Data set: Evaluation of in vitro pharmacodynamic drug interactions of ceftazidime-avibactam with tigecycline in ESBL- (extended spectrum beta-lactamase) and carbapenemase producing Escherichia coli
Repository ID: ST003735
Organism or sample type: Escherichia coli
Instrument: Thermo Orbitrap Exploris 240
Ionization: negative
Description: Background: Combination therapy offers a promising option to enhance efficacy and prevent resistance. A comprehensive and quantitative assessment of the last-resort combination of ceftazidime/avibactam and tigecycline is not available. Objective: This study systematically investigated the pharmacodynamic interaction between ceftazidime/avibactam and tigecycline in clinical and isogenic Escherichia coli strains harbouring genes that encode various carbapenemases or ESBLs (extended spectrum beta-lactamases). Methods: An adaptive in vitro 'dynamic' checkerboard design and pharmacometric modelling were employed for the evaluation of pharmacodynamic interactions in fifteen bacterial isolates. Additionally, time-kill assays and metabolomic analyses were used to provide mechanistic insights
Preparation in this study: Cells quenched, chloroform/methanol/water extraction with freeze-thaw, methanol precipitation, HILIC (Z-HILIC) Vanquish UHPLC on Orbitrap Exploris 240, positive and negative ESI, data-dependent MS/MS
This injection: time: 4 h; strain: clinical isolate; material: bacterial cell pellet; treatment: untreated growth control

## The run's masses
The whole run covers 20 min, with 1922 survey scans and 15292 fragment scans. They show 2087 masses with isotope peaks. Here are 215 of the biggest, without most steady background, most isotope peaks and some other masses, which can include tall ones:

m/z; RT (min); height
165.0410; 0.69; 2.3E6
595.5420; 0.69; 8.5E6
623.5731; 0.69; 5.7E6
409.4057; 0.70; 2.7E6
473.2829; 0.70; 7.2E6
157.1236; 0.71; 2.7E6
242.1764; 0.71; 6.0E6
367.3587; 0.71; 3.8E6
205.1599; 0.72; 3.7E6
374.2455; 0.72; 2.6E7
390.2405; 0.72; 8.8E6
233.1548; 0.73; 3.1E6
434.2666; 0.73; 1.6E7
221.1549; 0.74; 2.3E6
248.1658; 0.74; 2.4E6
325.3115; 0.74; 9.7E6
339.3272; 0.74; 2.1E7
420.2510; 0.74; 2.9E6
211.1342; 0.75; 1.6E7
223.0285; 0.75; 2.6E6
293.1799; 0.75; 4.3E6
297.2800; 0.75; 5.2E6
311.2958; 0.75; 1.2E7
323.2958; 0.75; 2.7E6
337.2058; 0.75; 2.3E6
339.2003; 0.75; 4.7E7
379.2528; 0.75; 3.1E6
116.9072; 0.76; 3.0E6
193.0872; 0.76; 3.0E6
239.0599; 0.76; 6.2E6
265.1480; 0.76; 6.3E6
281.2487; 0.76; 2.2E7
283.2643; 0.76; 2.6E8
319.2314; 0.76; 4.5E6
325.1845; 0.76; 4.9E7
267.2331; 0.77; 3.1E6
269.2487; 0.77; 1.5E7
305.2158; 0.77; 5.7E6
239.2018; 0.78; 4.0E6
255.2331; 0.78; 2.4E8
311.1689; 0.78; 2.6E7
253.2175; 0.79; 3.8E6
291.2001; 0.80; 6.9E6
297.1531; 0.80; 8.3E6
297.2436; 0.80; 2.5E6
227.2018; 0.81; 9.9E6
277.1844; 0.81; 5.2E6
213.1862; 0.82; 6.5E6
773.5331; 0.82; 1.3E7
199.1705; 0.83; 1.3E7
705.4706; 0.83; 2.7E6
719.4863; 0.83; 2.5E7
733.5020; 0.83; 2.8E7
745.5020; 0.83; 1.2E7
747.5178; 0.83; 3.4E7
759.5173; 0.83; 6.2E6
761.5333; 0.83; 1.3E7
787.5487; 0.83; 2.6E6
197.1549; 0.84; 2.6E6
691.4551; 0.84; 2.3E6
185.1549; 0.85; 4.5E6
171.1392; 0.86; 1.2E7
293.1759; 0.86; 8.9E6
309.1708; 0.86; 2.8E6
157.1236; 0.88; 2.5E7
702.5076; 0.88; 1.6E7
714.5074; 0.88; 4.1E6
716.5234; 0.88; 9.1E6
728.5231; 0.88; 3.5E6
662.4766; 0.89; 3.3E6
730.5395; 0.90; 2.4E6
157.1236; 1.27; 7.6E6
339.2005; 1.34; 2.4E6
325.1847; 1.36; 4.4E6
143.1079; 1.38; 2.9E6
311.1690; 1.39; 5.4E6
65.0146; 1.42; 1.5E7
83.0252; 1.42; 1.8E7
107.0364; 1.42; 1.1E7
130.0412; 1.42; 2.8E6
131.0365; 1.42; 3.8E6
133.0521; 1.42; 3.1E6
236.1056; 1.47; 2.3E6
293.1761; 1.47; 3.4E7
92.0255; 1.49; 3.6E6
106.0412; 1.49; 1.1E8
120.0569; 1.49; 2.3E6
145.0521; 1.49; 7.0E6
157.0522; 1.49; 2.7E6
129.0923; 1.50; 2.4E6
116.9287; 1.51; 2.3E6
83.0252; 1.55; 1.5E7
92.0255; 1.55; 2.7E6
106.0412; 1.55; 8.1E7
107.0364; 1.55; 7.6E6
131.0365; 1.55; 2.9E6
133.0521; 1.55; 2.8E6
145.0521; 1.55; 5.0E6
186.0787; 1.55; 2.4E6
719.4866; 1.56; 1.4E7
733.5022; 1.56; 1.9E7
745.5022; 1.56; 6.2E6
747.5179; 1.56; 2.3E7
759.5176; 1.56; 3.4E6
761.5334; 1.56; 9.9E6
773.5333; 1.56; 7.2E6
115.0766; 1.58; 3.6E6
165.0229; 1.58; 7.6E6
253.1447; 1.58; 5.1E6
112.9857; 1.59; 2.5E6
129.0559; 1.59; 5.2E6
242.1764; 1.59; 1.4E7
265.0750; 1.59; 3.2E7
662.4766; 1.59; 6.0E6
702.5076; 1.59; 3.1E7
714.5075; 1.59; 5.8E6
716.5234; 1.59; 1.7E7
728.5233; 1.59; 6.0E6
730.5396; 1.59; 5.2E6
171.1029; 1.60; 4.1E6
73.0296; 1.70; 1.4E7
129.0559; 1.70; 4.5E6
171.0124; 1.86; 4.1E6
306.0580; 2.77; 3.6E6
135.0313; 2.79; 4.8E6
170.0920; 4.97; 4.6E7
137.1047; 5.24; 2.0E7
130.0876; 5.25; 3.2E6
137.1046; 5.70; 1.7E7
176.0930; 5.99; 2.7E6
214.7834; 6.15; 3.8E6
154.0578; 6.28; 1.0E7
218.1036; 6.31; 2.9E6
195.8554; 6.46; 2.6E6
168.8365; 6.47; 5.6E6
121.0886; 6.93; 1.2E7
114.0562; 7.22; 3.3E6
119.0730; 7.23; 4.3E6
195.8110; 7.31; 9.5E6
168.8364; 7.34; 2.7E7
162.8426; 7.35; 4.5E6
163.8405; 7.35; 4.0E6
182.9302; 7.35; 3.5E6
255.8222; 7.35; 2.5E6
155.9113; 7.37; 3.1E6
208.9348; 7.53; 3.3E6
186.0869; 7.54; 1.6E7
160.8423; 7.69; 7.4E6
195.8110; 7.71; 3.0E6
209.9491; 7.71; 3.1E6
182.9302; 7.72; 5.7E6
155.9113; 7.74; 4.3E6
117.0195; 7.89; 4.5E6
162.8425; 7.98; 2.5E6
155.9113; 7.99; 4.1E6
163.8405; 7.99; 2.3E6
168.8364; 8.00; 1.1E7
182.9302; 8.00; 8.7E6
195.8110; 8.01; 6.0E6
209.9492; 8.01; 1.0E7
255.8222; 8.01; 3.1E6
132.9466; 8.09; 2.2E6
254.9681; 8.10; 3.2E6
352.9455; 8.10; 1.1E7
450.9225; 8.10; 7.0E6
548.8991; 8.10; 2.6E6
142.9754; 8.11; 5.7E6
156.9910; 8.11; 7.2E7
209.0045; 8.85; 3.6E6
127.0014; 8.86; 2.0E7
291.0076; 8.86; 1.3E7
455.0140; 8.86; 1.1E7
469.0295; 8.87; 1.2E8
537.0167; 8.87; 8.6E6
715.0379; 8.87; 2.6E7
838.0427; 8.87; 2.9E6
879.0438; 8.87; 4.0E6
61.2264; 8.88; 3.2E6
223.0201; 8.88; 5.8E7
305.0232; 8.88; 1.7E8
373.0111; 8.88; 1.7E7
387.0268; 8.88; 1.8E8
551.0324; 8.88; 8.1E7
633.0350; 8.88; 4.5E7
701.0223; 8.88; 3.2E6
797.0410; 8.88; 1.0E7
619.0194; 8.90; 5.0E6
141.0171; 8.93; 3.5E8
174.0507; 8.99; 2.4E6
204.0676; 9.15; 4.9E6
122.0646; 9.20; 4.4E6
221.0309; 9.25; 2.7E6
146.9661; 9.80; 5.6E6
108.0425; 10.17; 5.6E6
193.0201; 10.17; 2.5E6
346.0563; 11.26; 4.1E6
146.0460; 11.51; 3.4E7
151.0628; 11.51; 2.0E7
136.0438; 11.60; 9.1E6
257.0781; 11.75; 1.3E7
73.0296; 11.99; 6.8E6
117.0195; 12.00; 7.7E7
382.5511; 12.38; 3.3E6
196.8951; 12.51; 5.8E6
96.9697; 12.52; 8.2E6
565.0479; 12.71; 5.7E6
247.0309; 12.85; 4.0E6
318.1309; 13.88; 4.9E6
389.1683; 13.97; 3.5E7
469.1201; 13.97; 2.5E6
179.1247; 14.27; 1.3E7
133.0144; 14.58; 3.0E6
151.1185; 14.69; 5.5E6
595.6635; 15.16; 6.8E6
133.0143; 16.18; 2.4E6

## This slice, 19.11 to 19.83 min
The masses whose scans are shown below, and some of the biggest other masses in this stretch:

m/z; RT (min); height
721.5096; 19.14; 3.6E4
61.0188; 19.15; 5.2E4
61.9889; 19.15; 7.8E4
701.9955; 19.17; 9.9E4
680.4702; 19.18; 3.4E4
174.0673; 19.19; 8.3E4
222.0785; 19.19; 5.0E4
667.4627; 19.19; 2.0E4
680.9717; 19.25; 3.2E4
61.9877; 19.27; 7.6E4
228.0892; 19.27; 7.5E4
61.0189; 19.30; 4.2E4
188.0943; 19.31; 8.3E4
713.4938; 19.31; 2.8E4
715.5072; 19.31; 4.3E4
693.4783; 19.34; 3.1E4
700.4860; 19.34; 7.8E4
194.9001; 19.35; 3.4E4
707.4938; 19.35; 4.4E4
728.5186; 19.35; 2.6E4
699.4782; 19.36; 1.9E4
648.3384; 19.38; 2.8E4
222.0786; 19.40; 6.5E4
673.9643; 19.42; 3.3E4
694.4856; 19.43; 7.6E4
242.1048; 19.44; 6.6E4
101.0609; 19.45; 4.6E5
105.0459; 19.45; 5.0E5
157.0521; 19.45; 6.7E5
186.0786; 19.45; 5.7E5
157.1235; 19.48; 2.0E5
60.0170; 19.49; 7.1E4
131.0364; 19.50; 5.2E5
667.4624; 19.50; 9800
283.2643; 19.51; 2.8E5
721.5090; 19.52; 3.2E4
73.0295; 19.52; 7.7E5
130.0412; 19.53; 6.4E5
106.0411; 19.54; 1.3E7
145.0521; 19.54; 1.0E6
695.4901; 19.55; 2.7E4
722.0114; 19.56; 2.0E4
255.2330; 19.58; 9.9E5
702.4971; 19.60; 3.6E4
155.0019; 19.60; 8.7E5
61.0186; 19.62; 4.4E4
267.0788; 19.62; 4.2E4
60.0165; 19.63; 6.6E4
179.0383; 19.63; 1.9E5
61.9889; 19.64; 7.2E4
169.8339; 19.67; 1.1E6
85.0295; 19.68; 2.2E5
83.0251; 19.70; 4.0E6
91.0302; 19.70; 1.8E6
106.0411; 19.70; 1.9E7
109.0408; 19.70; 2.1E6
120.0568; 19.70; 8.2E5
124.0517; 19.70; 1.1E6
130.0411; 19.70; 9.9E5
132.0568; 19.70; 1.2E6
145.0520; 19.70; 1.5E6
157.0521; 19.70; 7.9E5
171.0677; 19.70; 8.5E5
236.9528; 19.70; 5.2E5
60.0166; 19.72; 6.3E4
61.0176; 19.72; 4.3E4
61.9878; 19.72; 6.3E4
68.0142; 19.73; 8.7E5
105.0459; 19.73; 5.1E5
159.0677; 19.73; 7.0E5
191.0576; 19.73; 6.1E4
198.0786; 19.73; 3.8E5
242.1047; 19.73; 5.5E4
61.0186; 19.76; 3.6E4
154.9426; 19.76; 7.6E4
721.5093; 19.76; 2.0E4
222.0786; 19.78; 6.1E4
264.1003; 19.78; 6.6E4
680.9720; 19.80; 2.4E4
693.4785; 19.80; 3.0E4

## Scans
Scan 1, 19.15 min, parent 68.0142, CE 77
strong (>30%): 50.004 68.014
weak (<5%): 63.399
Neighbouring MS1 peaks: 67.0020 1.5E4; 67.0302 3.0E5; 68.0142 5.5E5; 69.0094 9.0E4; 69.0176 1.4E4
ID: Neutral losses: H2O to 50.004. C3H2NO-; most likely C3H3NO as [M-H]-. No structure assigned. This scan alone may not settle the call. (p = 0.86)

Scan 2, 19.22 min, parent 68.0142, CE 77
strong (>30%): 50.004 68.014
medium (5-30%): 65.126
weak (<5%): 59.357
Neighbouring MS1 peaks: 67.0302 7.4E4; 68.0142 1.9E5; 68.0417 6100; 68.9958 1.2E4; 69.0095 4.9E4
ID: Neutral losses: H2O to 50.004. C3H2NO-; most likely C3H3NO as [M-H]-. No structure assigned. This scan alone may not settle the call. (p = 0.83)

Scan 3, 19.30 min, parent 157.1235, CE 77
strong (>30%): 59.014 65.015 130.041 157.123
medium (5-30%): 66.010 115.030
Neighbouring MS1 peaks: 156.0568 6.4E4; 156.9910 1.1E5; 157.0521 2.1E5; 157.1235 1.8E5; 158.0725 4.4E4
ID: C9H17O2-; most likely C9H18O2 as [M-H]-. No structure assigned. The spectrum may be mixed.

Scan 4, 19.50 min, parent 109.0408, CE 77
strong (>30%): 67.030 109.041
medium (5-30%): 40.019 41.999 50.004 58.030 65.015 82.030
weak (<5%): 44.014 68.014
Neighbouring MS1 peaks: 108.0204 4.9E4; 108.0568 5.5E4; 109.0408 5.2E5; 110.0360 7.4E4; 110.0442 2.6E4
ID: C5H5N2O-; most likely C5H6N2O as [M-H]-. No structure assigned. (p = 0.99).
Ranked candidates for C5H6N2O [M-H]-:
  N-[(Z)-2-cyanoethenyl]acetamide, CC(=O)NC=CC#N 30%
  N-(1-cyanoethenyl)acetamide, C=C(C#N)NC(C)=O 8%
  something else 62%

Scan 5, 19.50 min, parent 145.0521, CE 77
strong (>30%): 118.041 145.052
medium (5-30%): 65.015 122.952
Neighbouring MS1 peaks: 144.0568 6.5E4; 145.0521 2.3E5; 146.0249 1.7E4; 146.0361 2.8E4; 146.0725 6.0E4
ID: C7H5N4-; most likely C7H6N4 as [M-H]-. No structure assigned. (p = 0.90).
Ranked candidates for C7H6N4 [M-H]-:
  4,7-dihydropyrazolo[1,5-a]pyrimidine-6-carbonitrile, N#CC1=CNc2ccnn2C1 6%
  5,8-dihydroimidazo[1,2-a]pyrimidine-6-carbonitrile, N#CC1=CNc2nccn2C1 4%
  something else 90%

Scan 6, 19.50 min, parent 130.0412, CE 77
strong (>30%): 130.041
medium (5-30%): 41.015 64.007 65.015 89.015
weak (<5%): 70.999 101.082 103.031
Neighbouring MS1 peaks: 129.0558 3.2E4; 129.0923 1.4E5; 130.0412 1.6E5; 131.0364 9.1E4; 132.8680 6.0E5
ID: The ion is C7H4N3-. (p = 1.00)

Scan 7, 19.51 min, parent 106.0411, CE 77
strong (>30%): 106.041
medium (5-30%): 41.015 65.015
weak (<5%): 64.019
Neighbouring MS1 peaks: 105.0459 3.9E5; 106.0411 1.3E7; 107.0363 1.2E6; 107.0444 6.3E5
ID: The ion is C5H4N3-. (p = 1.00)

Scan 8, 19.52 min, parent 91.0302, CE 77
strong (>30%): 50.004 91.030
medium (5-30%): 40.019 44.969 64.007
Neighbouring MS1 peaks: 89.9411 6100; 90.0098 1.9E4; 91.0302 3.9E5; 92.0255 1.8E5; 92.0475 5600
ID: The ion is C5H3N2-. (p = 1.00)

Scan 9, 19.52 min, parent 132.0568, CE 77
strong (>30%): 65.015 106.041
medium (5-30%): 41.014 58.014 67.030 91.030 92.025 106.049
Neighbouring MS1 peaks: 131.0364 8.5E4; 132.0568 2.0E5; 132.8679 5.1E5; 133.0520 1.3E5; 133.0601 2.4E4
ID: The ion is C7H6N3-. (p = 1.00)

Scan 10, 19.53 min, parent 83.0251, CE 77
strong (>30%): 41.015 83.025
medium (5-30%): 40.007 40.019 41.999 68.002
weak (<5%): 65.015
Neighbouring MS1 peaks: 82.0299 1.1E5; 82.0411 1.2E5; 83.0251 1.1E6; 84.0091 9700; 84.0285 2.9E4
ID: The ion is C3H3N2O-. (p = 1.00)

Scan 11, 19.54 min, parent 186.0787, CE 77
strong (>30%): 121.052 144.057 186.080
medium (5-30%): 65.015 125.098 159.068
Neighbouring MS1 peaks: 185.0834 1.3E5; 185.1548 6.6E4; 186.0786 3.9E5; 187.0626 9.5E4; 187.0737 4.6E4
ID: C9H8N5-; most likely C9H9N5 as [M-H]-. No structure assigned. (p = 0.95)

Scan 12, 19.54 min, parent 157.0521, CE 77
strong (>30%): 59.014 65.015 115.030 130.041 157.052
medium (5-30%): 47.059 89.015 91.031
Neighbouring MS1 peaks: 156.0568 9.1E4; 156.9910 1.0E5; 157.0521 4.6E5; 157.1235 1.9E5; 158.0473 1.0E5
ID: C8H5N4-; most likely C8H6N4 as [M-H]-. No structure assigned. (p = 0.92).
Ranked candidates for C8H6N4 [M-H]-:
  [3-(cyanoamino)phenyl]cyanamide, N#CNc1cccc(NC#N)c1 6%
  [2-(cyanoamino)phenyl]cyanamide, N#CNc1ccccc1NC#N 6%
  quinoxaline-2,3-diimine, N=C1N=c2ccccc2=NC1=N 5%
  [4-(cyanoamino)phenyl]cyanamide, N#CNc1ccc(NC#N)cc1 4%
  something else 79%

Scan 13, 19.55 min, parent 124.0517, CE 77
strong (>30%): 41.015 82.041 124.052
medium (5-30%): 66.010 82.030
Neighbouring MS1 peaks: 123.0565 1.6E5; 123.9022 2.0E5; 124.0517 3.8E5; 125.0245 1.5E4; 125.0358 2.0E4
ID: The ion is C5H6N3O-. (p = 1.00)

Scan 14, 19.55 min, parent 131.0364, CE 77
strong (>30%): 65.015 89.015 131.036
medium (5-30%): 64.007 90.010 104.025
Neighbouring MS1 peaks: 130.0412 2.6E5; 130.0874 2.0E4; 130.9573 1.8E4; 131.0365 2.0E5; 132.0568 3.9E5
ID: The ion is C6H3N4-. (p = 1.00)

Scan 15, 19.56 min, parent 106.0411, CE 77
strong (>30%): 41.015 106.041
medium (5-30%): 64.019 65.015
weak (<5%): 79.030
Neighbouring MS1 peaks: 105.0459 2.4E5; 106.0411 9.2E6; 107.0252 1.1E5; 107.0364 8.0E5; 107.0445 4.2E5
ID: The ion is C5H4N3-. (p = 1.00)

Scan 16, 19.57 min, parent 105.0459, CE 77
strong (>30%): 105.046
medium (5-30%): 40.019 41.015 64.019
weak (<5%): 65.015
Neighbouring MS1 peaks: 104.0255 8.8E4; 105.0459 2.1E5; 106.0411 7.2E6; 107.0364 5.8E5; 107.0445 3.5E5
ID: The ion is C6H5N2-. (p = 0.98)

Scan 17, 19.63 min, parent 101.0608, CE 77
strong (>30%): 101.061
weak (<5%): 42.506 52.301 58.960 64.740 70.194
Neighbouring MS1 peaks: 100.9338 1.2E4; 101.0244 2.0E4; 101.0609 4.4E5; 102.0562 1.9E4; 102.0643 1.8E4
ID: The ion is C5H9O2-. This scan alone may not settle the call.

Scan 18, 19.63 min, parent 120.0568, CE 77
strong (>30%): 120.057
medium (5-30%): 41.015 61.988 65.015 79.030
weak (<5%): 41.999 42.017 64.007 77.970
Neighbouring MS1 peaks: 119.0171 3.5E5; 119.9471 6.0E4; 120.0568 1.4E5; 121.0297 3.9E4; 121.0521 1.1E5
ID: The ion is C6H6N3-.

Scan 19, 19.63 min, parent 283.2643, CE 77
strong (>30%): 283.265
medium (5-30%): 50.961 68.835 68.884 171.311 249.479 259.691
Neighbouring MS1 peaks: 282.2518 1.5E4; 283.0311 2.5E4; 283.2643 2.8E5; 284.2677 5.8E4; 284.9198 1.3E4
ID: The ion is C18H35O2-. This scan alone may not settle the call.

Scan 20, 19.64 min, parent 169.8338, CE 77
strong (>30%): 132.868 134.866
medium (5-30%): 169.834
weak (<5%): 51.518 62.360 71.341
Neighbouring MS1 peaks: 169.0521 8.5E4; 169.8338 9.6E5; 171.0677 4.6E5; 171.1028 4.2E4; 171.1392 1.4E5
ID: Reads as inorganic or metal-containing ion. This scan alone may not settle the call. (p = 0.78)

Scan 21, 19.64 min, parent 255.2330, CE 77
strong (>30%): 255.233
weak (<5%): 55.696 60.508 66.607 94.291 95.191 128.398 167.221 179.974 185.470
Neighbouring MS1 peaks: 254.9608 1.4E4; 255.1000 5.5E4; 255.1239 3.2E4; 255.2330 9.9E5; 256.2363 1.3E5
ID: The ion is C16H31O2-. This scan alone may not settle the call.

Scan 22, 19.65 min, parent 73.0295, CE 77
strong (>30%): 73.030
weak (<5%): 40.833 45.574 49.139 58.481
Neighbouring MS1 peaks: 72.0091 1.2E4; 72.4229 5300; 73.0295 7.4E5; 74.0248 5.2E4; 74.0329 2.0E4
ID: Tentative composition C3H5O2-. This scan alone may not settle the call.

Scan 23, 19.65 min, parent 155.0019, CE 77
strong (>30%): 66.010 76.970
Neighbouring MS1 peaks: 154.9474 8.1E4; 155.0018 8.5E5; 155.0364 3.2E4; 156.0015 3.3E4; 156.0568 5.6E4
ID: Tentative composition C3H7O5S-. This scan alone may not settle the call.

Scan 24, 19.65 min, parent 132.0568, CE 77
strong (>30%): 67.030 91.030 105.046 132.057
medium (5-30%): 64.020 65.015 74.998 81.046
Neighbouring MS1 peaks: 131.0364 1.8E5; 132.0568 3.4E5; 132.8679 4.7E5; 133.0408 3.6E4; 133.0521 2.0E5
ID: The ion is C7H6N3-. (p = 1.00)

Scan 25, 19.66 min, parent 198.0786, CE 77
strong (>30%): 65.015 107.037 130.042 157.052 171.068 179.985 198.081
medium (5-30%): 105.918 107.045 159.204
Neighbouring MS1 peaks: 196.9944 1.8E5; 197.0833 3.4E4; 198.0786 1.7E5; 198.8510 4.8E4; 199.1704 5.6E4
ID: C10H8N5-; most likely C10H9N5 as [M-H]-. No structure assigned. (p = 0.90)

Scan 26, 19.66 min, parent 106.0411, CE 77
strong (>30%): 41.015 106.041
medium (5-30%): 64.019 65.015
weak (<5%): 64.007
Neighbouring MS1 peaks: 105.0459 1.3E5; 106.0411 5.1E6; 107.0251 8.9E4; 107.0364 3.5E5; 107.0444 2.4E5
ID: C5H4N3-; most likely C5H5N3 as [M-H]-. No structure assigned. (p = 0.90).
Ranked candidates for C5H5N3 [M-H]-:
  5-ethynyl-1H-imidazol-2-amine, C#Cc1cnc(N)[nH]1 10%
  CC(CC#N)=NC#N (in silico) 4%
  something else 86%

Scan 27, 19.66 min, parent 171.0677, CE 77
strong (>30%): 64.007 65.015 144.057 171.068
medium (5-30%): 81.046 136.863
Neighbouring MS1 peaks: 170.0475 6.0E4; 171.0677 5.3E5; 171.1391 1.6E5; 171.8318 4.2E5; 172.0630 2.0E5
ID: The ion is C9H7N4-. (p = 1.00)

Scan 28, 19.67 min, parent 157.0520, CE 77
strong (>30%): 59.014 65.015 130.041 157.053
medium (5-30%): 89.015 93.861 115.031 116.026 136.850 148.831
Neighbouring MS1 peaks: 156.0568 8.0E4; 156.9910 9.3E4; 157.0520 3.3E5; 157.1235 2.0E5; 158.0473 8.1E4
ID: C8H5N4-; most likely C8H6N4 as [M-H]-. No structure assigned. (p = 0.91).
Ranked candidates for C8H6N4 [M-H]-:
  [3-(cyanoamino)phenyl]cyanamide, N#CNc1cccc(NC#N)c1 3%
  [2-(cyanoamino)phenyl]cyanamide, N#CNc1ccccc1NC#N 3%
  quinoxaline-2,3-diimine, N=C1N=c2ccccc2=NC1=N 3%
  [4-(cyanoamino)phenyl]cyanamide, N#CNc1ccc(NC#N)cc1 3%
  something else 88%

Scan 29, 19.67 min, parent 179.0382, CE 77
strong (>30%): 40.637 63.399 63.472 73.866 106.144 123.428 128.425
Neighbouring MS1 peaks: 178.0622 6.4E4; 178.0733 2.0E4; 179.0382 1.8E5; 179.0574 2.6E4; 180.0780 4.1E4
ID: The ion is C6H11O4S-. This scan alone may not settle the call. Some main peaks are unassigned, so the spectrum may be mixed.

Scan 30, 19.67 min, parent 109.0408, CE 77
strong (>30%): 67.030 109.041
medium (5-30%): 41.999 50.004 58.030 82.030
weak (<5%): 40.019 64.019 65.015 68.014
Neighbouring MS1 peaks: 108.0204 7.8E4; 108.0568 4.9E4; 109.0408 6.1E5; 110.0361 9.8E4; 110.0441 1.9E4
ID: C5H5N2O-; most likely C5H6N2O as [M-H]-. No structure assigned. (p = 0.99).
Ranked candidates for C5H6N2O [M-H]-:
  N-[(Z)-2-cyanoethenyl]acetamide, CC(=O)NC=CC#N 30%
  N-(1-cyanoethenyl)acetamide, C=C(C#N)NC(C)=O 8%
  something else 62%

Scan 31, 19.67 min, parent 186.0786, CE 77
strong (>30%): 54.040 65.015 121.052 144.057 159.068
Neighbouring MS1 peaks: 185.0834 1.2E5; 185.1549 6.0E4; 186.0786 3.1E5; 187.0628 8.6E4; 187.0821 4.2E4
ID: C9H8N5-; most likely C9H9N5 as [M-H]-. No structure assigned. (p = 0.89)

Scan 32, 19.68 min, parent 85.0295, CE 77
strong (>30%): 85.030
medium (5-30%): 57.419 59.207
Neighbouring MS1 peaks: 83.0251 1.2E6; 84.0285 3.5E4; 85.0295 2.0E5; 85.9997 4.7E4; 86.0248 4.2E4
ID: Tentative composition C4H5O2-. This scan alone may not settle the call.

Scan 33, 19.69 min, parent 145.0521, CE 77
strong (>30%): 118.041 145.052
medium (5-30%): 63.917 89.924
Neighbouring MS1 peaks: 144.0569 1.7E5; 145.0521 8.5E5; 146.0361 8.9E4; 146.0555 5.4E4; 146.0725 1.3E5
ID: C7H5N4-; most likely C7H6N4 as [M-H]-. No structure assigned. (p = 0.91)

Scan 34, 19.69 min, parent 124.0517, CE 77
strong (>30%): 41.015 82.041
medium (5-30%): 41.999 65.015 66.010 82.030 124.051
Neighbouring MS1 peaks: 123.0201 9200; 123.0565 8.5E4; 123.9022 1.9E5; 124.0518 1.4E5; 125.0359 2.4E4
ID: The ion is C5H6N3O-. (p = 1.00)

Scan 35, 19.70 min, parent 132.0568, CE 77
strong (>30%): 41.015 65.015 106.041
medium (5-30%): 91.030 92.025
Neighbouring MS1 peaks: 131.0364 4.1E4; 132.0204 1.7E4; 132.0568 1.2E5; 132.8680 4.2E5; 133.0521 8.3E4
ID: The ion is C7H6N3-. (p = 1.00)

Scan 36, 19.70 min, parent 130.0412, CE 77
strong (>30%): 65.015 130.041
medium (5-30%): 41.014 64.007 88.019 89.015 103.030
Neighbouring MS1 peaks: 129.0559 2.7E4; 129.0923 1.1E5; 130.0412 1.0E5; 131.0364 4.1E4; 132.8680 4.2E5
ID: The ion is C7H4N3-. (p = 1.00)

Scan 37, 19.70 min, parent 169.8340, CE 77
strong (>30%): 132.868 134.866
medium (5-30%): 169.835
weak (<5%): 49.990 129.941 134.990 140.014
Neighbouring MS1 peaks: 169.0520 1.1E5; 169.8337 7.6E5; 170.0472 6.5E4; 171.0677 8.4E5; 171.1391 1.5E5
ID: Reads as inorganic or metal-containing ion. This scan alone may not settle the call. (p = 0.78)

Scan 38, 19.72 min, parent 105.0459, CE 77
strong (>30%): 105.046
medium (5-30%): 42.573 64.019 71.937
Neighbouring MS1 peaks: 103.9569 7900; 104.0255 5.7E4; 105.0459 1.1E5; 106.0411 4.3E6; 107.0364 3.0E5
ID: The ion is C6H5N2-. This scan alone may not settle the call.

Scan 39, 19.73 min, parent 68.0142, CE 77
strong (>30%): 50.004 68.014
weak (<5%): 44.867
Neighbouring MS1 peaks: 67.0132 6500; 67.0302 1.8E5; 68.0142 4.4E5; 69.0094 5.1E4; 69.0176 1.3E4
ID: Neutral losses: H2O to 50.004. C3H2NO-; most likely C3H3NO as [M-H]-. No structure assigned. This scan alone may not settle the call. (p = 0.90).
Ranked candidates for C3H3NO [M-H]-:
  2-aminocycloprop-2-en-1-one, Nc1cc1=O 4%
  Propiolamide, C#CC(N)=O 4%
  Acetyl cyanide, CC(=O)C#N 3%
  something else 89%

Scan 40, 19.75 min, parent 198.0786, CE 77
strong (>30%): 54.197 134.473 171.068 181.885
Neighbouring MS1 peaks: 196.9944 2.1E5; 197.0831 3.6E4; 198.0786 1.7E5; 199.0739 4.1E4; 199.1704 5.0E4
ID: Neutral losses: HCN to 171.068. The ion is C10H8N5-. This scan alone may not settle the call. Some main peaks are unassigned, so the spectrum may be mixed.

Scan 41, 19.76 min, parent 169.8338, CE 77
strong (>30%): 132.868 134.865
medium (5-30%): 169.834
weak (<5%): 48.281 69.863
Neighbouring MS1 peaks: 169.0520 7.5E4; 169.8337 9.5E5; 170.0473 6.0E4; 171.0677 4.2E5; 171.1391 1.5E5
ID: Reads as inorganic or metal-containing ion. This scan alone may not settle the call. (p = 0.78)

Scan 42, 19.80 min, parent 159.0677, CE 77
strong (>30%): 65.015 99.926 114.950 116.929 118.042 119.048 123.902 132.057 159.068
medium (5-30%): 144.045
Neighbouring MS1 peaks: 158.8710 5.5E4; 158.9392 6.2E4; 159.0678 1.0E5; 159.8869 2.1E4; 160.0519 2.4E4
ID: Neutral losses: HCN to 132.057. The ion is C8H7N4-. This scan alone may not settle the call. The spectrum may be mixed.

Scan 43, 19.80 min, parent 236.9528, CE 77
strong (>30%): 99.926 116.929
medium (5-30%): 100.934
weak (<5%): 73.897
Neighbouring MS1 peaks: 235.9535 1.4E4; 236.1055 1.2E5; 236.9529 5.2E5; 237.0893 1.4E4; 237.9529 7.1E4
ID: Reads as inorganic or metal-containing ion. This scan alone may not settle the call. (p = 0.78)

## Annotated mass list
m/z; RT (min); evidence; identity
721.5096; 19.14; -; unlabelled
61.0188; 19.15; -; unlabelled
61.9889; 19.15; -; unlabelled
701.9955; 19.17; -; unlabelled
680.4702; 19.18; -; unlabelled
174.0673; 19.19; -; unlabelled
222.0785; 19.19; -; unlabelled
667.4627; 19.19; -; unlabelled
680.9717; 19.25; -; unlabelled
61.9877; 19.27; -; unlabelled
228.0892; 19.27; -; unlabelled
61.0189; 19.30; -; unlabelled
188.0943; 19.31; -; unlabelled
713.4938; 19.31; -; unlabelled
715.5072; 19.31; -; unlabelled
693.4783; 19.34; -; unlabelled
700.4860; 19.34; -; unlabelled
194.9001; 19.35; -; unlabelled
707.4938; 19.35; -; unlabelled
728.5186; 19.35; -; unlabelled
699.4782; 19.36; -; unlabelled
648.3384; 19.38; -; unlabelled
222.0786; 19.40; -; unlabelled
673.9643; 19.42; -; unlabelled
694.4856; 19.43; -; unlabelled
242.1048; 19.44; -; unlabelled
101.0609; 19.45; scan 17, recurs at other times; probably C5H9O2- (perhaps background, or a peak's tail)
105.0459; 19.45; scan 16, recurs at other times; C6H5N2- (perhaps background, or a peak's tail)
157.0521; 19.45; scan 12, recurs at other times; probably C8H6N4 [M-H]- (perhaps background, or a peak's tail)
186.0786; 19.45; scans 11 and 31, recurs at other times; probably C9H9N5 [M-H]- (perhaps background, or a peak's tail)
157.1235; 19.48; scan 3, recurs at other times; probably C9H18O2 [M-H]- (the spectrum may be mixed) (perhaps background, or a peak's tail)
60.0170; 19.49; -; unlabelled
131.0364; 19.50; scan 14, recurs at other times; C6H3N4- (perhaps background, or a peak's tail)
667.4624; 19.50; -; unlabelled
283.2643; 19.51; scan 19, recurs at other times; probably C18H35O2- (perhaps background, or a peak's tail)
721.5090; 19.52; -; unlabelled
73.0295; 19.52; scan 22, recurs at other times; tentatively C3H5O2- (perhaps background, or a peak's tail)
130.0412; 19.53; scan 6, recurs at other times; C7H4N3- (perhaps background, or a peak's tail)
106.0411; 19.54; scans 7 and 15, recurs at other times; C5H4N3- (perhaps background, or a peak's tail)
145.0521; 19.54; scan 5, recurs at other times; probably C7H6N4 [M-H]- (perhaps background, or a peak's tail)
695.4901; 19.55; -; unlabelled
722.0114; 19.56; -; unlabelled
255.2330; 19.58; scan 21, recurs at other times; probably C16H31O2- (perhaps background, or a peak's tail)
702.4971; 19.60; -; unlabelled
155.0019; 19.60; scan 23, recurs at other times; tentatively C3H7O5S- (perhaps background, or a peak's tail)
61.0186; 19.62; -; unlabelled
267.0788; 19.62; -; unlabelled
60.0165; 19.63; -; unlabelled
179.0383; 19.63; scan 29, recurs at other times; probably C6H11O4S- (the spectrum may be mixed) (perhaps background, or a peak's tail)
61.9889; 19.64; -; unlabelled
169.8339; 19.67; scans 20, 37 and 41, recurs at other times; probably an inorganic or metal-containing ion (perhaps background, or a peak's tail)
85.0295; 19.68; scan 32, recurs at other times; tentatively C4H5O2- (perhaps background, or a peak's tail)
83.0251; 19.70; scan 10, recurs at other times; C3H3N2O- (perhaps background, or a peak's tail)
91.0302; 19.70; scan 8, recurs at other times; C5H3N2- (perhaps background, or a peak's tail)
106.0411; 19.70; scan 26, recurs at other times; probably C5H5N3 [M-H]- (perhaps background, or a peak's tail)
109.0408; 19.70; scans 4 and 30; probably C5H6N2O [M-H]-
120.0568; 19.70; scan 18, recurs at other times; probably C6H6N3- (perhaps background, or a peak's tail)
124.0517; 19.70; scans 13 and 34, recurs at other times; C5H6N3O- (perhaps background, or a peak's tail)
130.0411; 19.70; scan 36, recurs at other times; C7H4N3- (perhaps background, or a peak's tail)
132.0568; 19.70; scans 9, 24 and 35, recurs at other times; C7H6N3- (perhaps background, or a peak's tail)
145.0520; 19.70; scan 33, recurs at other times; probably C7H6N4 [M-H]- (perhaps background, or a peak's tail)
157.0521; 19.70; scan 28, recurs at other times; probably C8H6N4 [M-H]- (perhaps background, or a peak's tail)
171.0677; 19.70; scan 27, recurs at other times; C9H7N4- (perhaps background, or a peak's tail)
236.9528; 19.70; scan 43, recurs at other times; probably an inorganic or metal-containing ion (perhaps background, or a peak's tail)
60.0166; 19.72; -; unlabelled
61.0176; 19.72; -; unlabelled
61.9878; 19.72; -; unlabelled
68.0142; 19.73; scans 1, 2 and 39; probably C3H3NO [M-H]-
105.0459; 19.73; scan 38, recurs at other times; probably C6H5N2- (perhaps background, or a peak's tail)
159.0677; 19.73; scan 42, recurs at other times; probably C8H7N4- (the spectrum may be mixed) (perhaps background, or a peak's tail)
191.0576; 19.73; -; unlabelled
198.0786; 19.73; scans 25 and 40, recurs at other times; probably C10H9N5 [M-H]- (perhaps background, or a peak's tail)
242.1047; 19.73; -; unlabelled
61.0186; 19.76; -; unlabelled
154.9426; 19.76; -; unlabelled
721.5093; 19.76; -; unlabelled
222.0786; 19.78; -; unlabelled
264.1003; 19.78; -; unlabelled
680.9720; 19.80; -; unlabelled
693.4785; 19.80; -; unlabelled